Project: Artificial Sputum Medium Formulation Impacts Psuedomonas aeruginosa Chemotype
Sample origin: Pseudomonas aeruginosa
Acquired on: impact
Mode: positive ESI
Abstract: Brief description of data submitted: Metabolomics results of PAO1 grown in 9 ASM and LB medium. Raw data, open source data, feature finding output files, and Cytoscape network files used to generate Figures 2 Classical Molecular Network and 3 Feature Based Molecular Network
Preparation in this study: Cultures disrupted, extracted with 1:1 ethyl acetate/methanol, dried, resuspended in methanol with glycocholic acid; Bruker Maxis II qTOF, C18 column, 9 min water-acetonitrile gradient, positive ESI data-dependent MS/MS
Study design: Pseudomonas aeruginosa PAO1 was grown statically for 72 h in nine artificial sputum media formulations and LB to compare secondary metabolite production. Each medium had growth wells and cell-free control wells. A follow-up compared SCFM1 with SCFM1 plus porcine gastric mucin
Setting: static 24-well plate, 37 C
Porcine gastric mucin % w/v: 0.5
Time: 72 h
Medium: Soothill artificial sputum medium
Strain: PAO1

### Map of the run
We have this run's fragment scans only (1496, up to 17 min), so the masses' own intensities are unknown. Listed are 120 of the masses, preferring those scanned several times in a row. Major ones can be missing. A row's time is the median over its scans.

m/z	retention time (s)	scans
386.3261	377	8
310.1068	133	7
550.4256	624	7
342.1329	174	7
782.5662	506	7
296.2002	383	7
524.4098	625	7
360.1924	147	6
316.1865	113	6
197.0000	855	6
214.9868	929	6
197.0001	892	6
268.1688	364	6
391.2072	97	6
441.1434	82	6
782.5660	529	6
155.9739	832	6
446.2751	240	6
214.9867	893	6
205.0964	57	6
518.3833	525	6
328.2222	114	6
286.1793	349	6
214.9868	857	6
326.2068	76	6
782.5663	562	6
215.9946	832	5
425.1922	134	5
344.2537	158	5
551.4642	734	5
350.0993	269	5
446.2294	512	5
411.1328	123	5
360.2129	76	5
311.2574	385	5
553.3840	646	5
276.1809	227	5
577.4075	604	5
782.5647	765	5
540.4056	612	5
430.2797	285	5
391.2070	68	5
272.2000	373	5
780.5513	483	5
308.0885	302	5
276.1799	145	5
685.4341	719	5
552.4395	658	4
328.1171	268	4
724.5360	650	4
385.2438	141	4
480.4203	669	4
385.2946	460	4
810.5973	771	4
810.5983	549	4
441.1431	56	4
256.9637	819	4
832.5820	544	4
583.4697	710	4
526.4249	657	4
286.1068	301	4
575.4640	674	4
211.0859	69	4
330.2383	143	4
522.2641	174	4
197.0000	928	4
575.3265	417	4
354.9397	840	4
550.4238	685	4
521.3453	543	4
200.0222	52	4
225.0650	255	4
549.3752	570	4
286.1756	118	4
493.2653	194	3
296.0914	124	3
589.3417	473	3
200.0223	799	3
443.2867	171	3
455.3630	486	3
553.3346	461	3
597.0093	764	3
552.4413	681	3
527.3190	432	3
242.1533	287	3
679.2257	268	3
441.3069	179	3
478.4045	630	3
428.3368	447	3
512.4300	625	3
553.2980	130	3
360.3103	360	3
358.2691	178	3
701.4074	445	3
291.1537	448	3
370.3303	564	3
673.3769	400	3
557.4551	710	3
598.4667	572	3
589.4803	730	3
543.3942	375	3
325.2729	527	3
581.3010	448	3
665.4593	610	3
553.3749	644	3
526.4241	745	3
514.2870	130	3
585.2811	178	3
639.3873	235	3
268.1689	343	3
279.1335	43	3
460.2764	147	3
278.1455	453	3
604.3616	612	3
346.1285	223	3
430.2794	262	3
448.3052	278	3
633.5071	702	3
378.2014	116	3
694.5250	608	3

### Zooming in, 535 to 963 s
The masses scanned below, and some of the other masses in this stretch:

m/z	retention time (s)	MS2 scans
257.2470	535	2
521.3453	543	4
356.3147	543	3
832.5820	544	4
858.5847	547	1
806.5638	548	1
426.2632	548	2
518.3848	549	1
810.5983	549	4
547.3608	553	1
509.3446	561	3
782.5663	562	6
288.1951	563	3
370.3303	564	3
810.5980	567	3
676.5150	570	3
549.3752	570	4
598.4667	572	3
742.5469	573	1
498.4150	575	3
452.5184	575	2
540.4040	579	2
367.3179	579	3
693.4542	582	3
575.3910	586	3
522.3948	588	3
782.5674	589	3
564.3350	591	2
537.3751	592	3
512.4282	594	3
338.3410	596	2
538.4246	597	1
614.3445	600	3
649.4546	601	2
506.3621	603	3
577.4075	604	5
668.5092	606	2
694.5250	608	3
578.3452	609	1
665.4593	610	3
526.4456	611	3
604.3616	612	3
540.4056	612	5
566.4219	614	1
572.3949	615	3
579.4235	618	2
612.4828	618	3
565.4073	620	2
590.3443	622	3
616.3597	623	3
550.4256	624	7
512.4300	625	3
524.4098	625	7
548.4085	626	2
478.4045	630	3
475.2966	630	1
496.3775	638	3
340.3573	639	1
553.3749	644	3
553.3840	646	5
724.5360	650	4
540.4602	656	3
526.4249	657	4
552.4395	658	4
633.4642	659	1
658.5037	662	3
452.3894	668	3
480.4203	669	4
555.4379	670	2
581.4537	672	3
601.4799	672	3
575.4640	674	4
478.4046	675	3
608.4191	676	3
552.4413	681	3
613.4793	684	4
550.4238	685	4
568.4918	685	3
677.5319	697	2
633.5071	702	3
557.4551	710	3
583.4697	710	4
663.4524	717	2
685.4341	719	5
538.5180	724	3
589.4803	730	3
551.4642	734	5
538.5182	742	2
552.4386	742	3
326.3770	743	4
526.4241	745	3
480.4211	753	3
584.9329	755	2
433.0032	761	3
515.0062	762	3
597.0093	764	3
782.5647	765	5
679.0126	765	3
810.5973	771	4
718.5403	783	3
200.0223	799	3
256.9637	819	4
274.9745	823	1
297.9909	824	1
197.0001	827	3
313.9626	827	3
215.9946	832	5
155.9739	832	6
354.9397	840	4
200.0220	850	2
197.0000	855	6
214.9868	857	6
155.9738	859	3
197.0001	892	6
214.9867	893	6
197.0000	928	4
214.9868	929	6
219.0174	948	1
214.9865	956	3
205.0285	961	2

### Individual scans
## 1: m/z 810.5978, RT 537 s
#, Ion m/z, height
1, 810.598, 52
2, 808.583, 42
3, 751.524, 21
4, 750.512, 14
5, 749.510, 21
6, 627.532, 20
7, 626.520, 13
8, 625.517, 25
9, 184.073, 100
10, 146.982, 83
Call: C46H85NO8P+; most likely C46H84NO8P as [M+H]+. No structure assigned. Confidence 0.95. Likely class: Glycerophospholipids.
Fragment ions: 184.073 = C5H15NO4P+; 627.532 = C41H71O4+ (loss of C5H14NO4P); 751.524 = C43H76O8P+ (loss of C3H9N); 810.598 = precursor

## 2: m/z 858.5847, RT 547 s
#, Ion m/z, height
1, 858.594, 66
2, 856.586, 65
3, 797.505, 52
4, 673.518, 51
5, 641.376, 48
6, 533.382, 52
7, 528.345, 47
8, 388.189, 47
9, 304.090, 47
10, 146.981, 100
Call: Best ion formula, uncertain: C48H84NNaO8P+. The selected precursor is its M+2 isotope peak. Confidence 0.52.

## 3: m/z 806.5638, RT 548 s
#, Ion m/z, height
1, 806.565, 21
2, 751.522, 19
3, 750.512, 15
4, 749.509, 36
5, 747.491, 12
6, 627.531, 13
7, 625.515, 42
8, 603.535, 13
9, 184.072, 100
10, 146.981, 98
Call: Tentatively the lipid PC 38:6 (C46H80NO8P, [M+H]+). Confidence 0.61.
Fragment ions: 184.072 = C5H15NO4P+; 603.535 = C39H71O4+; 627.531 = C41H71O4+ (loss of C5H10NO4P); 747.491 = C43H72O8P+ (loss of C3H9N); 749.509 = C43H74O8P+ (loss of C3H7N); 751.522 = C43H76O8P+ (loss of C3H5N); 806.565 = precursor

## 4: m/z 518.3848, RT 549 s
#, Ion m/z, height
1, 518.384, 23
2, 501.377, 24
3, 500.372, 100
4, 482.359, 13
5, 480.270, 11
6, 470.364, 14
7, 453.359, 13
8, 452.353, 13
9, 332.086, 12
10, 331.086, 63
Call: Composition C31H52NO5+; not identified further. A better scan would help confirm this. Confidence 0.92.
Fragment ions: 452.353 = C30H46NO2+; 470.364 = C30H48NO3+ (loss of CH4O2); 482.359 = C31H48NO3+ (loss of 2 H2O); 500.372 = C31H50NO4+ (loss of H2O)

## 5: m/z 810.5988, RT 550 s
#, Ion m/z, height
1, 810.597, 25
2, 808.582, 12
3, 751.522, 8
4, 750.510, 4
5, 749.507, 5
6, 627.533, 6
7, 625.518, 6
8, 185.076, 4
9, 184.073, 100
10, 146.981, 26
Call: Composition C44H86NNaO8P+; not identified further. Confidence 0.95. Likely class: Glycerophospholipids.
Fragment ions: 146.981 = C2H5NaO4P+; 751.522 = C41H77NaO8P+ (loss of C3H9N); 810.597 = precursor

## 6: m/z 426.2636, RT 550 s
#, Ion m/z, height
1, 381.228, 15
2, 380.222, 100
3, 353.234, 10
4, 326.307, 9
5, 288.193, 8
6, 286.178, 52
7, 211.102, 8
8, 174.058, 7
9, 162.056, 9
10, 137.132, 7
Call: Precursor loses C2H6O to 380.222. Low-mass fragments fit 137.132 C10H17+.

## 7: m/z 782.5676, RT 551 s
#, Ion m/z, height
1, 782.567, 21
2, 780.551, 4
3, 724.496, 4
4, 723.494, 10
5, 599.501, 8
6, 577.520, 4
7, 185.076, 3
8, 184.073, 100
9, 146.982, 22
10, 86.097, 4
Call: Composition C42H82NNaO8P+; not identified further. Confidence 0.97. Likely class: Glycerophospholipids.
Fragment ions: 146.982 = C2H5NaO4P+; 723.494 = C39H73NaO8P+ (loss of C3H9N); 782.567 = precursor

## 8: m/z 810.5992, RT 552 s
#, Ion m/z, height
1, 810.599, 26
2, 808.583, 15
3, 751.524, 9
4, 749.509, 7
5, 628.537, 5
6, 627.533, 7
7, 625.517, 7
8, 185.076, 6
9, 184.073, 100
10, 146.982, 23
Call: Composition C44H86NNaO8P+; not identified further. Confidence 0.95. Likely class: Glycerophospholipids.
Fragment ions: 146.982 = C2H5NaO4P+; 628.537 = C35H76NNaO4P+ (loss of C9H10O4); 751.524 = C41H77NaO8P+ (loss of C3H9N); 810.599 = precursor

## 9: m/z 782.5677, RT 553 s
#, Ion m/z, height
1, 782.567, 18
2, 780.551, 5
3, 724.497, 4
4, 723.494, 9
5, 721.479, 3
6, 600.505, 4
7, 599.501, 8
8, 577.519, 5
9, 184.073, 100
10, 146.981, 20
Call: Composition C42H82NNaO8P+; not identified further. Confidence 0.97. Likely class: Glycerophospholipids.
Fragment ions: 146.981 = C2H5NaO4P+; 577.519 = C37H69O4+; 723.494 = C39H73NaO8P+ (loss of C3H9N); 782.567 = precursor

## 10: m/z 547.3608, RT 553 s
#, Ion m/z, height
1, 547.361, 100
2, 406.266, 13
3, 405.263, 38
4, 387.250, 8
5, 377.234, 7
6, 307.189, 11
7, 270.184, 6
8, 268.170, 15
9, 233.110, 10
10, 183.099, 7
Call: Unassigned.

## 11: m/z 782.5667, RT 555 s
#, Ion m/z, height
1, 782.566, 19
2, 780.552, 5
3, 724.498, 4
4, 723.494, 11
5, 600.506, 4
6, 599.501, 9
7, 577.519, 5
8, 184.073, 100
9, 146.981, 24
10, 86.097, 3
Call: Composition C42H82NNaO8P+; not identified further. Confidence 0.97. Likely class: Glycerophospholipids.
Fragment ions: 146.981 = C2H5NaO4P+; 577.519 = C37H69O4+; 723.494 = C39H73NaO8P+ (loss of C3H9N); 782.566 = precursor

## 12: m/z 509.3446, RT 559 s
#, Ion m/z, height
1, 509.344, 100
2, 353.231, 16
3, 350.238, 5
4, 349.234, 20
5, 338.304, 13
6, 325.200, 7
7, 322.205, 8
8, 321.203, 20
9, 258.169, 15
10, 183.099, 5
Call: Best ion formula, uncertain: C27H50NaO7+.

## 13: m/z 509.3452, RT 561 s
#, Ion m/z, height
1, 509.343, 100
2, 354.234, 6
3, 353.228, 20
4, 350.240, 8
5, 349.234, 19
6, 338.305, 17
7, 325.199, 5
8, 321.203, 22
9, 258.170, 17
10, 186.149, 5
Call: Best ion formula, uncertain: C27H50NaO7+.

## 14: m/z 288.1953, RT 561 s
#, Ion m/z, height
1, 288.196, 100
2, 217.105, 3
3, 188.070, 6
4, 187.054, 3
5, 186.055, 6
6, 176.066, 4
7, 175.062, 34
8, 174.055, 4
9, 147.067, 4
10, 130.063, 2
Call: Composition C18H26NO2+; not identified further. Confidence 0.94. Likely class: Quinolines and derivatives. A better scan would help confirm this.
Fragment ions: 147.067 = C9H9NO+•; 174.055 = C10H8NO2+ (loss of C8H18); 175.062 = C10H9NO2+•; 188.070 = C11H10NO2+ (loss of C7H16); 288.196 = precursor

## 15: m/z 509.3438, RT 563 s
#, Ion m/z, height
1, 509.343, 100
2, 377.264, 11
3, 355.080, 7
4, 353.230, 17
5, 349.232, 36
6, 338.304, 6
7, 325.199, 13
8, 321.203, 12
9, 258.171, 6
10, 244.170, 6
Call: Not annotated.

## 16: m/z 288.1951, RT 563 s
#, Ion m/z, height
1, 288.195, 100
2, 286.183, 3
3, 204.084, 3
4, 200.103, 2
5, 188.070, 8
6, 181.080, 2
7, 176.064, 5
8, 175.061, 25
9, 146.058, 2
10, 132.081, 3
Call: Composition C18H26NO2+; not identified further. A better scan would help confirm this.

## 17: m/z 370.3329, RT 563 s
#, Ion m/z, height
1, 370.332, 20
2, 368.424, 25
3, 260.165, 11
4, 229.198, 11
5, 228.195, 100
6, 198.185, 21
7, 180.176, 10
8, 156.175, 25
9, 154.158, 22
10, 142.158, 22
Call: Low-mass fragments fit 156.175 C10H22N+, 154.158 C10H20N+.

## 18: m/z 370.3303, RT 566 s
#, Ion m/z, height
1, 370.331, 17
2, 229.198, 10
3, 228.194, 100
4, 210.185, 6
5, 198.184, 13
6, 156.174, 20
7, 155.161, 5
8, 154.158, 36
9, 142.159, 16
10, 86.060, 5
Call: C22H44NO3+; most likely C22H43NO3 as [M+H]+. No structure assigned. Confidence 0.81.
Fragment ions: 86.060 = C4H8NO+; 142.159 = C9H20N+; 154.158 = C10H20N+; 156.174 = C10H22N+; 198.184 = C12H24NO+ (loss of C10H20O2); 210.185 = C13H24NO+ (loss of C9H20O2); 228.194 = C13H26NO2+ (loss of C9H18O); 370.331 = precursor

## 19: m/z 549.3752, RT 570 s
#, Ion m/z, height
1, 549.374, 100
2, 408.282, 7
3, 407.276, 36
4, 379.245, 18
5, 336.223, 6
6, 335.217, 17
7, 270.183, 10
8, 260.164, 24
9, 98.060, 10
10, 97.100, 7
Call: Best ion formula, uncertain: C32H53O7+. A better scan would help confirm this.

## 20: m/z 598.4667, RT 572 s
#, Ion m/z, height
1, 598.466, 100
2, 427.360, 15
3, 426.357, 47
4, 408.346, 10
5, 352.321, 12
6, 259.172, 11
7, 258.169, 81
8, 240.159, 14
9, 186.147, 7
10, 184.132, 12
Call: Unknown.

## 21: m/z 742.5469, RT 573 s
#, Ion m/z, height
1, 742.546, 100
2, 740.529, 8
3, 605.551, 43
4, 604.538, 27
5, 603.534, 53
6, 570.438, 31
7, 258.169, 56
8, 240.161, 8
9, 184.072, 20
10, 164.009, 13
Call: No confident match or formula.

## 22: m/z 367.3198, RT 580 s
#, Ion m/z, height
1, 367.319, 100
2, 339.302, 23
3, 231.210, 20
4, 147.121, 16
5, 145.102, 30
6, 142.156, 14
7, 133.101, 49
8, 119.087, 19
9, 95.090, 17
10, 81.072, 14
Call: Low-mass fragments fit 133.101 C10H13+.

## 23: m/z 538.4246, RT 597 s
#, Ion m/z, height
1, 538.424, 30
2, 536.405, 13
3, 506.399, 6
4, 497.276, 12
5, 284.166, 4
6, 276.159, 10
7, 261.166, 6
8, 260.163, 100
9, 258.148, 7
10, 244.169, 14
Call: Best ion formula, uncertain: C35H56NO3+. Confidence 0.66.
Fragment ions: 244.169 = C16H22NO+; 258.148 = C16H20NO2+; 260.163 = C16H22NO2+; 276.159 = C16H22NO3+; 506.399 = C34H52NO2+ (loss of CH4O); 538.424 = precursor

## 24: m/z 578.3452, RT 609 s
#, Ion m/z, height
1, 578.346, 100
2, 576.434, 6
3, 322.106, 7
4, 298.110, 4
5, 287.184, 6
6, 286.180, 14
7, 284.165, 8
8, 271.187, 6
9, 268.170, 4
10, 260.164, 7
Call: Best ion formula, uncertain: C33H49NNaO6+. A better scan would help confirm this. Confidence 0.76.
Fragment ions: 260.164 = C16H22NO2+; 268.170 = C18H22NO+; 271.187 = C13H28NaO4+; 284.165 = C18H22NO2+; 286.180 = C18H24NO2+; 578.346 = precursor

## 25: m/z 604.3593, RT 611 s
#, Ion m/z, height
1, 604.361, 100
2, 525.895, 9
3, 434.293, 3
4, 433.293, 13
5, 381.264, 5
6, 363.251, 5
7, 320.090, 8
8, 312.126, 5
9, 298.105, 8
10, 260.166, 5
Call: Unassigned.

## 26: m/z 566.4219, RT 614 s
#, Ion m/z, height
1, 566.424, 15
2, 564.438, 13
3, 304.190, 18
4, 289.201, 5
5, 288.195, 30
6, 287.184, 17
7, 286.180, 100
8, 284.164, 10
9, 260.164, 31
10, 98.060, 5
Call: Candidate ion formulas, none certain: C29H60NO9+ 0.14.

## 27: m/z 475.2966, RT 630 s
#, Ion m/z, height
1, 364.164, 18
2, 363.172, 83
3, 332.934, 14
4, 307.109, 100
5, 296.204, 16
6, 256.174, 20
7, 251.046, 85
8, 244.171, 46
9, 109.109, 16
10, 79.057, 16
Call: Best ion formula, uncertain: C28H44O4P+. Confidence 0.62.
Fragment ions: 251.046 = C12H12O4P+; 307.109 = C16H20O4P+ (loss of C12H24); 363.172 = C20H28O4P+ (loss of C8H16)
Chance of each structure for C28H43O4P [M+H]+: 0.27 CC(C)(C)CC(C)(C)c1ccc(OP(=O)(O)Oc2ccc(C(C)(C)CC(C)(C)C)cc2)cc1; 0.04 bis(4-tert-butylphenyl) 2-ethylhexyl phosphate, CCCCC(CC)COP(=O)(Oc1ccc(C(C)(C)C)cc1)Oc1ccc(C(C)(C)C)cc1; 0.03 bis(4-octylphenyl) hydrogen phosphate, CCCCCCCCc1ccc(OP(=O)(O)Oc2ccc(CCCCCCCC)cc2)cc1; 0.66 not listed

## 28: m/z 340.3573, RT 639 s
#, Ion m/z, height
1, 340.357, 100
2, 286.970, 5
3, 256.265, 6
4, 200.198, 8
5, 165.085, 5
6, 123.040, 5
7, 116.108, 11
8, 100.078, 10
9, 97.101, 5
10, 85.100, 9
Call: Best ion formula, uncertain: C22H46NO+. A better scan would help confirm this.

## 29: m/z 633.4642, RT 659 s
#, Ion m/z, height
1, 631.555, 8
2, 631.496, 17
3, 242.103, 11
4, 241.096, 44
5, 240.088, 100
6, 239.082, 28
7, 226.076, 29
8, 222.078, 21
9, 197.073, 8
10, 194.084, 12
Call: Unknown.

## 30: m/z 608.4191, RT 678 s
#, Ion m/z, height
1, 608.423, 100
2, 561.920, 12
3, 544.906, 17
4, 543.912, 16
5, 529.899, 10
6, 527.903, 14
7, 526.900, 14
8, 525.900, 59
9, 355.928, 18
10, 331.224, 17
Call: Best ion formula, uncertain: C36H60NNaO3P+. Another ion of the same compound would help confirm this. Much of the strong signal is not assigned to this ion.

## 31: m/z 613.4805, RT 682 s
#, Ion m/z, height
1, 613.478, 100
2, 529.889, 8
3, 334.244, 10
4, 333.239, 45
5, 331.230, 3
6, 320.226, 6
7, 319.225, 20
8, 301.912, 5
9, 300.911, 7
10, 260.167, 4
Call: Best ion formula, uncertain: C39H65O5+. A better scan would help confirm this.

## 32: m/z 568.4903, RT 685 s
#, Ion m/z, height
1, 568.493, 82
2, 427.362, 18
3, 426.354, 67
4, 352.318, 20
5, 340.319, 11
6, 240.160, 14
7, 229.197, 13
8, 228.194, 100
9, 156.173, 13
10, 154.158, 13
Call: Candidate ion formulas, none certain: C34H66NO5+ 0.73. Assuming C34H66NO5+: peaks explained: 426.354 C25H48NO4+, 352.318 C22H42NO2+, 340.319 C21H42NO2+, 240.160 C13H22NO3+, 228.194 C13H26NO2+, 154.158 C10H20N+.

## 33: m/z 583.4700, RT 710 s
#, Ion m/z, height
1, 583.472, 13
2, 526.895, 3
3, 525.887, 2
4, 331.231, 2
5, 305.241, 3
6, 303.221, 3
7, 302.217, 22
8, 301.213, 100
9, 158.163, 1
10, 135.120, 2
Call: Best ion formula, uncertain: C36H64NaO4+. A better scan would help confirm this. Confidence 0.70.
Fragment ions: 301.213 = C18H30NaO2+; 583.472 = precursor

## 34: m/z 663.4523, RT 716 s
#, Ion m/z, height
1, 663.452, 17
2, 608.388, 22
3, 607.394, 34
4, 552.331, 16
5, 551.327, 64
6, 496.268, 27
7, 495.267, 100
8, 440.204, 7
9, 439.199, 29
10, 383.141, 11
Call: Level 2: Tris(2,4-di-tert-butylphenyl)phosphate | C42H63O4P | [M+H]+ | CC(C)(C)c1ccc(OP(=O)(Oc2ccc(C(C)(C)C)cc2C(C)(C)C)Oc2ccc(C(C)(C)C)cc2C(C)(C)C)c(C(C)(C)C)c1. Class: Organic acids and derivatives > Organic phosphoric acids and derivatives.
Fragment ions: 383.141 = C22H24O4P+; 495.267 = C30H40O4P+ (loss of C12H24); 551.327 = C34H48O4P+ (loss of C8H16); 663.452 = precursor

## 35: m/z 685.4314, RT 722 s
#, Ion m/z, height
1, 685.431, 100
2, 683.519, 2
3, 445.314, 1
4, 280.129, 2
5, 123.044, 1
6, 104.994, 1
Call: Comes out with scan 34, and the two masses fit one molecule, C42H63O4P, as [M+H]+ there and [M+Na]+ here. The ion is then C42H63NaO4P+.

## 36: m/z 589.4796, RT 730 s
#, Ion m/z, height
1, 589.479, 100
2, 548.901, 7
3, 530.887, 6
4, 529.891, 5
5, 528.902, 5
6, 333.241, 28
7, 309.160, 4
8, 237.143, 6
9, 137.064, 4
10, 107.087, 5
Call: Best ion formula, uncertain: C37H65O5+.

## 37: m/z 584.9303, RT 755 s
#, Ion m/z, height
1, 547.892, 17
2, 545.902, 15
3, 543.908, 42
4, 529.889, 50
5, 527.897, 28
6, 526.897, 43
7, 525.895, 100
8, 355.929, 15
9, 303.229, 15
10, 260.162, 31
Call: Likely inorganic or metal-containing ion. Confidence 0.80.

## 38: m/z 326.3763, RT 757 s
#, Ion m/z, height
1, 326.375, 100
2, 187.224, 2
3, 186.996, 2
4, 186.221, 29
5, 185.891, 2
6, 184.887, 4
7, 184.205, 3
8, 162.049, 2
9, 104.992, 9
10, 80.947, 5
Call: [M]+ of C22H48N; probably Didecyl-dimethylammonium, CCCCCCCCCC[N+](C)(C)CCCCCCCCCC or a near isomer. Confidence 0.76. Likely class: Organonitrogen compounds. A better scan would help confirm this.
Fragment ions: 184.205 = C12H26N+ (loss of C10H22); 186.221 = C12H28N+ (loss of C10H20); 326.375 = precursor
Chance of each structure for C22H48N [M]+: 0.27 Didecyl-dimethylammonium, CCCCCCCCCC[N+](C)(C)CCCCCCCCCC; 0.73 not listed

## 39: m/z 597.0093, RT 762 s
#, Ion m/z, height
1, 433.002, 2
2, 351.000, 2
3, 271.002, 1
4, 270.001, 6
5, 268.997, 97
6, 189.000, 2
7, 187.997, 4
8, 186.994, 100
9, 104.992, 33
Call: Reads as salt cluster ion (C14H21O14Na8+). Confidence 0.85.

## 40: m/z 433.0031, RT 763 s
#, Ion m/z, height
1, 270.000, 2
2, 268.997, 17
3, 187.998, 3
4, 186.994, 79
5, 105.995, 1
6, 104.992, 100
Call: Reads as salt cluster ion (C10H15O10Na6+). Confidence 0.68.

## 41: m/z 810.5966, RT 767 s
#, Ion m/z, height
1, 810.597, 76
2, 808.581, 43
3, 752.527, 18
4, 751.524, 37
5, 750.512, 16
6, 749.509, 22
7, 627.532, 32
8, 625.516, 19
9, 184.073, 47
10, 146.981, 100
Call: Composition C46H85NO8P+; not identified further. A better scan would help confirm this.

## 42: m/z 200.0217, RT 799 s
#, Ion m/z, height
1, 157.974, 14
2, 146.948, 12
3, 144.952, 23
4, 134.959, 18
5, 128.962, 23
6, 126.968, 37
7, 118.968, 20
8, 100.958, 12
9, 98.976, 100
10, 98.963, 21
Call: Likely inorganic or metal-containing ion. Confidence 0.80.

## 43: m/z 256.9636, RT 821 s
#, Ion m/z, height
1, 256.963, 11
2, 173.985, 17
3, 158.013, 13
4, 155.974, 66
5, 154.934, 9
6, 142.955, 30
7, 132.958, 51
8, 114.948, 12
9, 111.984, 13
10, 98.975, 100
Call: Likely inorganic or metal-containing ion. Confidence 0.80.

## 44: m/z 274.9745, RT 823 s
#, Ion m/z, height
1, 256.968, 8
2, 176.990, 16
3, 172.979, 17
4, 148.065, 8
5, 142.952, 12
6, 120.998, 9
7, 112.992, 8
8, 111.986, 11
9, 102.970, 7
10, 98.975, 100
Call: Likely inorganic or metal-containing ion. Confidence 0.65.

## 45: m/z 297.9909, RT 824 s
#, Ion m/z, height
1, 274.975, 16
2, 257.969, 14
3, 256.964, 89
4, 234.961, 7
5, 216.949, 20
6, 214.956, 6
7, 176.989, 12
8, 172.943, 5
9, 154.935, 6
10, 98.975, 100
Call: Likely inorganic or metal-containing ion. Confidence 0.80.

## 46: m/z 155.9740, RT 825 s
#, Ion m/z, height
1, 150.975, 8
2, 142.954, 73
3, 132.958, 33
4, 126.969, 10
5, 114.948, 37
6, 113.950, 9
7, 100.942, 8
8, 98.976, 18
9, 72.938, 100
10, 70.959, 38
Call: Likely inorganic or metal-containing ion. Confidence 0.80.

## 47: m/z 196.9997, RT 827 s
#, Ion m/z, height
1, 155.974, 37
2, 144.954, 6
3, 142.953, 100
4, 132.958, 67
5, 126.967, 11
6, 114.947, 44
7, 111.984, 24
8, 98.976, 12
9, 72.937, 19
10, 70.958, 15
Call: Likely inorganic or metal-containing ion. Confidence 0.80.

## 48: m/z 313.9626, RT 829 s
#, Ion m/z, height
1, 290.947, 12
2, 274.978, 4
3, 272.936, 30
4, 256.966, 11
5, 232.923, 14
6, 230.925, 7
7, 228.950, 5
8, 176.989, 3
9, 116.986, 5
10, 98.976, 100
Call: Likely inorganic or metal-containing ion. Confidence 0.80.

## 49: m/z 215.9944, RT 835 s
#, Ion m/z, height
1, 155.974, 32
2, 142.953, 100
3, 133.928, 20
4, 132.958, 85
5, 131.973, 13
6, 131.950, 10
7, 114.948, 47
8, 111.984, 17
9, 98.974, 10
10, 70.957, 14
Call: Likely inorganic or metal-containing ion. Confidence 0.80.

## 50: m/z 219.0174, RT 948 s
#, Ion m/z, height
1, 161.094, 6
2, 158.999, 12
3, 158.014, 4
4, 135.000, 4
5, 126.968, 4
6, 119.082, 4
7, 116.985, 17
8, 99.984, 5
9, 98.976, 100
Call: Likely inorganic or metal-containing ion. Confidence 0.80.

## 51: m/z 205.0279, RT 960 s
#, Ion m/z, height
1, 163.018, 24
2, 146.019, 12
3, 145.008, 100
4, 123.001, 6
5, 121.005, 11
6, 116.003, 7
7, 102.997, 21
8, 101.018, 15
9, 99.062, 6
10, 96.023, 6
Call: Precursor loses C2H2O to 163.018, C2H4O2 to 145.008.

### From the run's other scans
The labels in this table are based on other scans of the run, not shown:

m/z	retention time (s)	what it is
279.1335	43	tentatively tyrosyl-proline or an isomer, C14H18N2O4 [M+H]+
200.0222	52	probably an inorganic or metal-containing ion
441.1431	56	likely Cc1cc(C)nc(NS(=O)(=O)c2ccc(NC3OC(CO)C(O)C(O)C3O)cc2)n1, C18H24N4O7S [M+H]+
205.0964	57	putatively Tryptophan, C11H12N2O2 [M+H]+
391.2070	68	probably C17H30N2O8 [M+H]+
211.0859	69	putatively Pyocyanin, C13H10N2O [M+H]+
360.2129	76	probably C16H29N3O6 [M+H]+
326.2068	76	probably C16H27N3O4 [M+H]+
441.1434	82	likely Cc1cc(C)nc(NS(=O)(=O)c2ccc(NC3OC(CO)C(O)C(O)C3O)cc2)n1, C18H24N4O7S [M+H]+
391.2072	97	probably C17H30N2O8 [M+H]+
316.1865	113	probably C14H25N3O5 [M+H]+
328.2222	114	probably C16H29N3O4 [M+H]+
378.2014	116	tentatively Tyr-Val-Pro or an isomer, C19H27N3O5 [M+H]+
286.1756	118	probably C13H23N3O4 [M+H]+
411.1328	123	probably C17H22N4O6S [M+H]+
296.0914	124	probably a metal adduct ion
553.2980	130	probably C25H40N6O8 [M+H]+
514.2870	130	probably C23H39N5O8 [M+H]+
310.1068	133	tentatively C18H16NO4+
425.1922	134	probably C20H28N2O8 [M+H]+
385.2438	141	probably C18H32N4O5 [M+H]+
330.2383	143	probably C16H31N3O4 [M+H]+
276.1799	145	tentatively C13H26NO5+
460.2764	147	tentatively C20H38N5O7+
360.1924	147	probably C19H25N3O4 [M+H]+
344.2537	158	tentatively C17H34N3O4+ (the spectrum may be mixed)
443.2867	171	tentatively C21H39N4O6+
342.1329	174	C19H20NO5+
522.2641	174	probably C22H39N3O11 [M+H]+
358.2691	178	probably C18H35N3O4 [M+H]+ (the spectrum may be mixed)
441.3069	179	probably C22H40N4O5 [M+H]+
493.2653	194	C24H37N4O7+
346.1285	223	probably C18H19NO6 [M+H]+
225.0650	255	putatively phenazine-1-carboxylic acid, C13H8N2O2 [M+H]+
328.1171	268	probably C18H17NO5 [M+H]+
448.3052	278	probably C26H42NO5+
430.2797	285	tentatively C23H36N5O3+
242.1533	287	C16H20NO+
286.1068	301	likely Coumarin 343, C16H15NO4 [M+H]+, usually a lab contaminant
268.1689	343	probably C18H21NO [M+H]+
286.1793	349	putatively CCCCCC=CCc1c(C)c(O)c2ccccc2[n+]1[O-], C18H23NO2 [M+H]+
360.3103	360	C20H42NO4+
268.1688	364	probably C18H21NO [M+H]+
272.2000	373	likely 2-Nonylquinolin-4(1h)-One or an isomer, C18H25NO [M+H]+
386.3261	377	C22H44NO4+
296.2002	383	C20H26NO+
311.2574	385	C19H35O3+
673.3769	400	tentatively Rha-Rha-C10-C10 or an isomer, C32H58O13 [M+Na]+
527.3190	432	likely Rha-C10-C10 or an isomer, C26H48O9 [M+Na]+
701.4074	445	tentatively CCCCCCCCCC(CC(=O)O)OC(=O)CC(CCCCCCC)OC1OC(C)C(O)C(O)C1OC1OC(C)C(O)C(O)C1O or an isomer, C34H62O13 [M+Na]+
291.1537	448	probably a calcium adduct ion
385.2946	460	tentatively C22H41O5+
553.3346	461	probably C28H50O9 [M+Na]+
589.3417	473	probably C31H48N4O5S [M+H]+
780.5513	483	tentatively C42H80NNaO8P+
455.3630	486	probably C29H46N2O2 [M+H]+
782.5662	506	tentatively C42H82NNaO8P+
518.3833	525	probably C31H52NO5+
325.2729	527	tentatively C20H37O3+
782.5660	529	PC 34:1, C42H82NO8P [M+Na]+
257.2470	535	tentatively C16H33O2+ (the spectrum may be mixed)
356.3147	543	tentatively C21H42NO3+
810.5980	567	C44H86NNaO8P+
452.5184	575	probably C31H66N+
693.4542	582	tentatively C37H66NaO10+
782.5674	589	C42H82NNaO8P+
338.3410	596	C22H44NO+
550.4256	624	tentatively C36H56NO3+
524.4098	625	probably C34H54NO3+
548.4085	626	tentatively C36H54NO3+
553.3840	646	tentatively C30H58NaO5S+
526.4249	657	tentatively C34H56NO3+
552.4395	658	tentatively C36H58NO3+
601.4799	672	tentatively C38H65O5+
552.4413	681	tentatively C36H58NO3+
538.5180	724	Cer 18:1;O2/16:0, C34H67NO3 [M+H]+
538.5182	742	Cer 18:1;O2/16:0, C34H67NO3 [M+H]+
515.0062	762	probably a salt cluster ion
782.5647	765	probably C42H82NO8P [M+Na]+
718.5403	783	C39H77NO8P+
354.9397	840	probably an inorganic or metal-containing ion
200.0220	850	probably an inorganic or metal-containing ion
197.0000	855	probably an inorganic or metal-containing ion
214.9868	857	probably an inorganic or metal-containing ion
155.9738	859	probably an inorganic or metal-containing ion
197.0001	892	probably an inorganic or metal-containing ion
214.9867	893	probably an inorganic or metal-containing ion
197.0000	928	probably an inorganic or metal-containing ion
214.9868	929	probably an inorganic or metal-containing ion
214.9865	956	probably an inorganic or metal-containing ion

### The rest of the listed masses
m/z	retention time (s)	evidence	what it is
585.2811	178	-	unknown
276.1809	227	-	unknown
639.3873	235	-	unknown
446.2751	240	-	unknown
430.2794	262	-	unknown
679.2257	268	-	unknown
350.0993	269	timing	probably [M+Na]+ of the molecule that gives 328.1171 (C18H17NO5)
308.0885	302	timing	probably [M+Na]+ of the molecule that gives 286.1068 (likely Coumarin 343), usually a lab contaminant
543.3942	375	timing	probably [2M+H]+ of the molecule that gives 272.2000 (likely 2-Nonylquinolin-4(1h)-One or an isomer)
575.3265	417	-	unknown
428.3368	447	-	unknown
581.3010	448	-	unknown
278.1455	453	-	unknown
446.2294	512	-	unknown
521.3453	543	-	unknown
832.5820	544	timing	probably [M+Na]+ of the molecule that gives 810.5983 (C46H84NO8P)
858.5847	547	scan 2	perhaps an isotope peak of C48H84NNaO8P+
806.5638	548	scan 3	tentatively PC 38:6, C46H80NO8P [M+H]+
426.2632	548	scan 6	unknown
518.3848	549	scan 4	probably C31H52NO5+
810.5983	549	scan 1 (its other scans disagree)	probably C46H84NO8P [M+H]+
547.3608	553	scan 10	unknown
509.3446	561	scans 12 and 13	tentatively C27H50NaO7+
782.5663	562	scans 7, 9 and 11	C42H82NNaO8P+
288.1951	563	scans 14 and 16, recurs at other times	probably C18H26NO2+ (perhaps background, or a peak's tail)
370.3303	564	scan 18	probably C22H43NO3 [M+H]+
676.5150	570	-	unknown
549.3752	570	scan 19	tentatively C32H53O7+
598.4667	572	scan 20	unknown
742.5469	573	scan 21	unknown
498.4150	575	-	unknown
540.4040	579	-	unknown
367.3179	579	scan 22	unknown
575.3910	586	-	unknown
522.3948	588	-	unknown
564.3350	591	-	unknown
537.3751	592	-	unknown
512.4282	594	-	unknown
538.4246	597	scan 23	tentatively C35H56NO3+
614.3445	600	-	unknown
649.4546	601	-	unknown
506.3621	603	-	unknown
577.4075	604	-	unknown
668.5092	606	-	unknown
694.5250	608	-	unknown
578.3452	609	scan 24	tentatively C33H49NNaO6+
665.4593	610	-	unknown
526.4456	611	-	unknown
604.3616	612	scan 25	unknown
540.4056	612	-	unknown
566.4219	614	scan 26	unknown
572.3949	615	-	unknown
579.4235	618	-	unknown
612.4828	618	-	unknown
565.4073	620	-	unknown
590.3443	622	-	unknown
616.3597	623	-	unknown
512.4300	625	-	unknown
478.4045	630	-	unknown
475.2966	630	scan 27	tentatively C28H44O4P+
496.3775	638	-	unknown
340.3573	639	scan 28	tentatively C22H46NO+
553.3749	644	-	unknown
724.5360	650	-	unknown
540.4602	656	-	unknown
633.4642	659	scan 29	unknown
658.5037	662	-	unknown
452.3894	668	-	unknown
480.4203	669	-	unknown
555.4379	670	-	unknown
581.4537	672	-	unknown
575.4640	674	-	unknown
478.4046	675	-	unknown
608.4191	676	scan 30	tentatively C36H60NNaO3P+ (the spectrum may be mixed)
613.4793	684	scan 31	tentatively C39H65O5+
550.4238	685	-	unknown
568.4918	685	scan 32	unknown
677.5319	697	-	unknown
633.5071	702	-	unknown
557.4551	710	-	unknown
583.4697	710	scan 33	tentatively C36H64NaO4+
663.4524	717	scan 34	putatively Tris(2,4-di-tert-butylphenyl)phosphate, C42H63O4P [M+H]+, usually a lab contaminant
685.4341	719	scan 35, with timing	probably [M+Na]+ of the molecule that gives 663.4524 (putatively Tris(2,4-di-tert-butylphenyl)phosphate), usually a lab contaminant
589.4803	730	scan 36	tentatively C37H65O5+
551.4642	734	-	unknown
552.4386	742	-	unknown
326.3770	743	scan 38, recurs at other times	likely Didecyl-dimethylammonium or an isomer, C22H48N [M]+, usually a lab contaminant (perhaps background, or a peak's tail)
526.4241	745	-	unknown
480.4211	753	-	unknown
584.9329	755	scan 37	probably an inorganic or metal-containing ion
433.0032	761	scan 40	probably a salt cluster ion
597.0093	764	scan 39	probably a salt cluster ion
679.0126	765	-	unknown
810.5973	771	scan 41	probably C46H85NO8P+
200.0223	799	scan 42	probably an inorganic or metal-containing ion
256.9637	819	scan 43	probably an inorganic or metal-containing ion
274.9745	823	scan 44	probably an inorganic or metal-containing ion
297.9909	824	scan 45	probably an inorganic or metal-containing ion
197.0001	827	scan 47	probably an inorganic or metal-containing ion
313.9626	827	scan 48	probably an inorganic or metal-containing ion
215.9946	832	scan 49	probably an inorganic or metal-containing ion
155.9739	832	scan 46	probably an inorganic or metal-containing ion
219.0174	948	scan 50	probably an inorganic or metal-containing ion
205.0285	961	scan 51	unknown

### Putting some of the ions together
- At 268 s, 2 masses probably come from one molecule, C18H17NO5: 328.1171 [M+H]+ and 350.0993 [M+Na]+.
- At 301 s, 2 masses probably come from one molecule, likely Coumarin 343 (C16H15NO4), usually a lab contaminant: 286.1068 [M+H]+ and 308.0885 [M+Na]+.
- At 373 s, 2 masses probably come from one molecule, likely 2-Nonylquinolin-4(1h)-One or an isomer (C18H25NO): 272.2000 [M+H]+ and 543.3942 [2M+H]+.
- At 549 s, 2 masses probably come from one molecule, C46H84NO8P: 810.5983 [M+H]+ and 832.5820 [M+Na]+.
- At 717 s, 2 masses probably come from one molecule, putatively Tris(2,4-di-tert-butylphenyl)phosphate (C42H63O4P), usually a lab contaminant: 663.4524 [M+H]+ and 685.4341 [M+Na]+.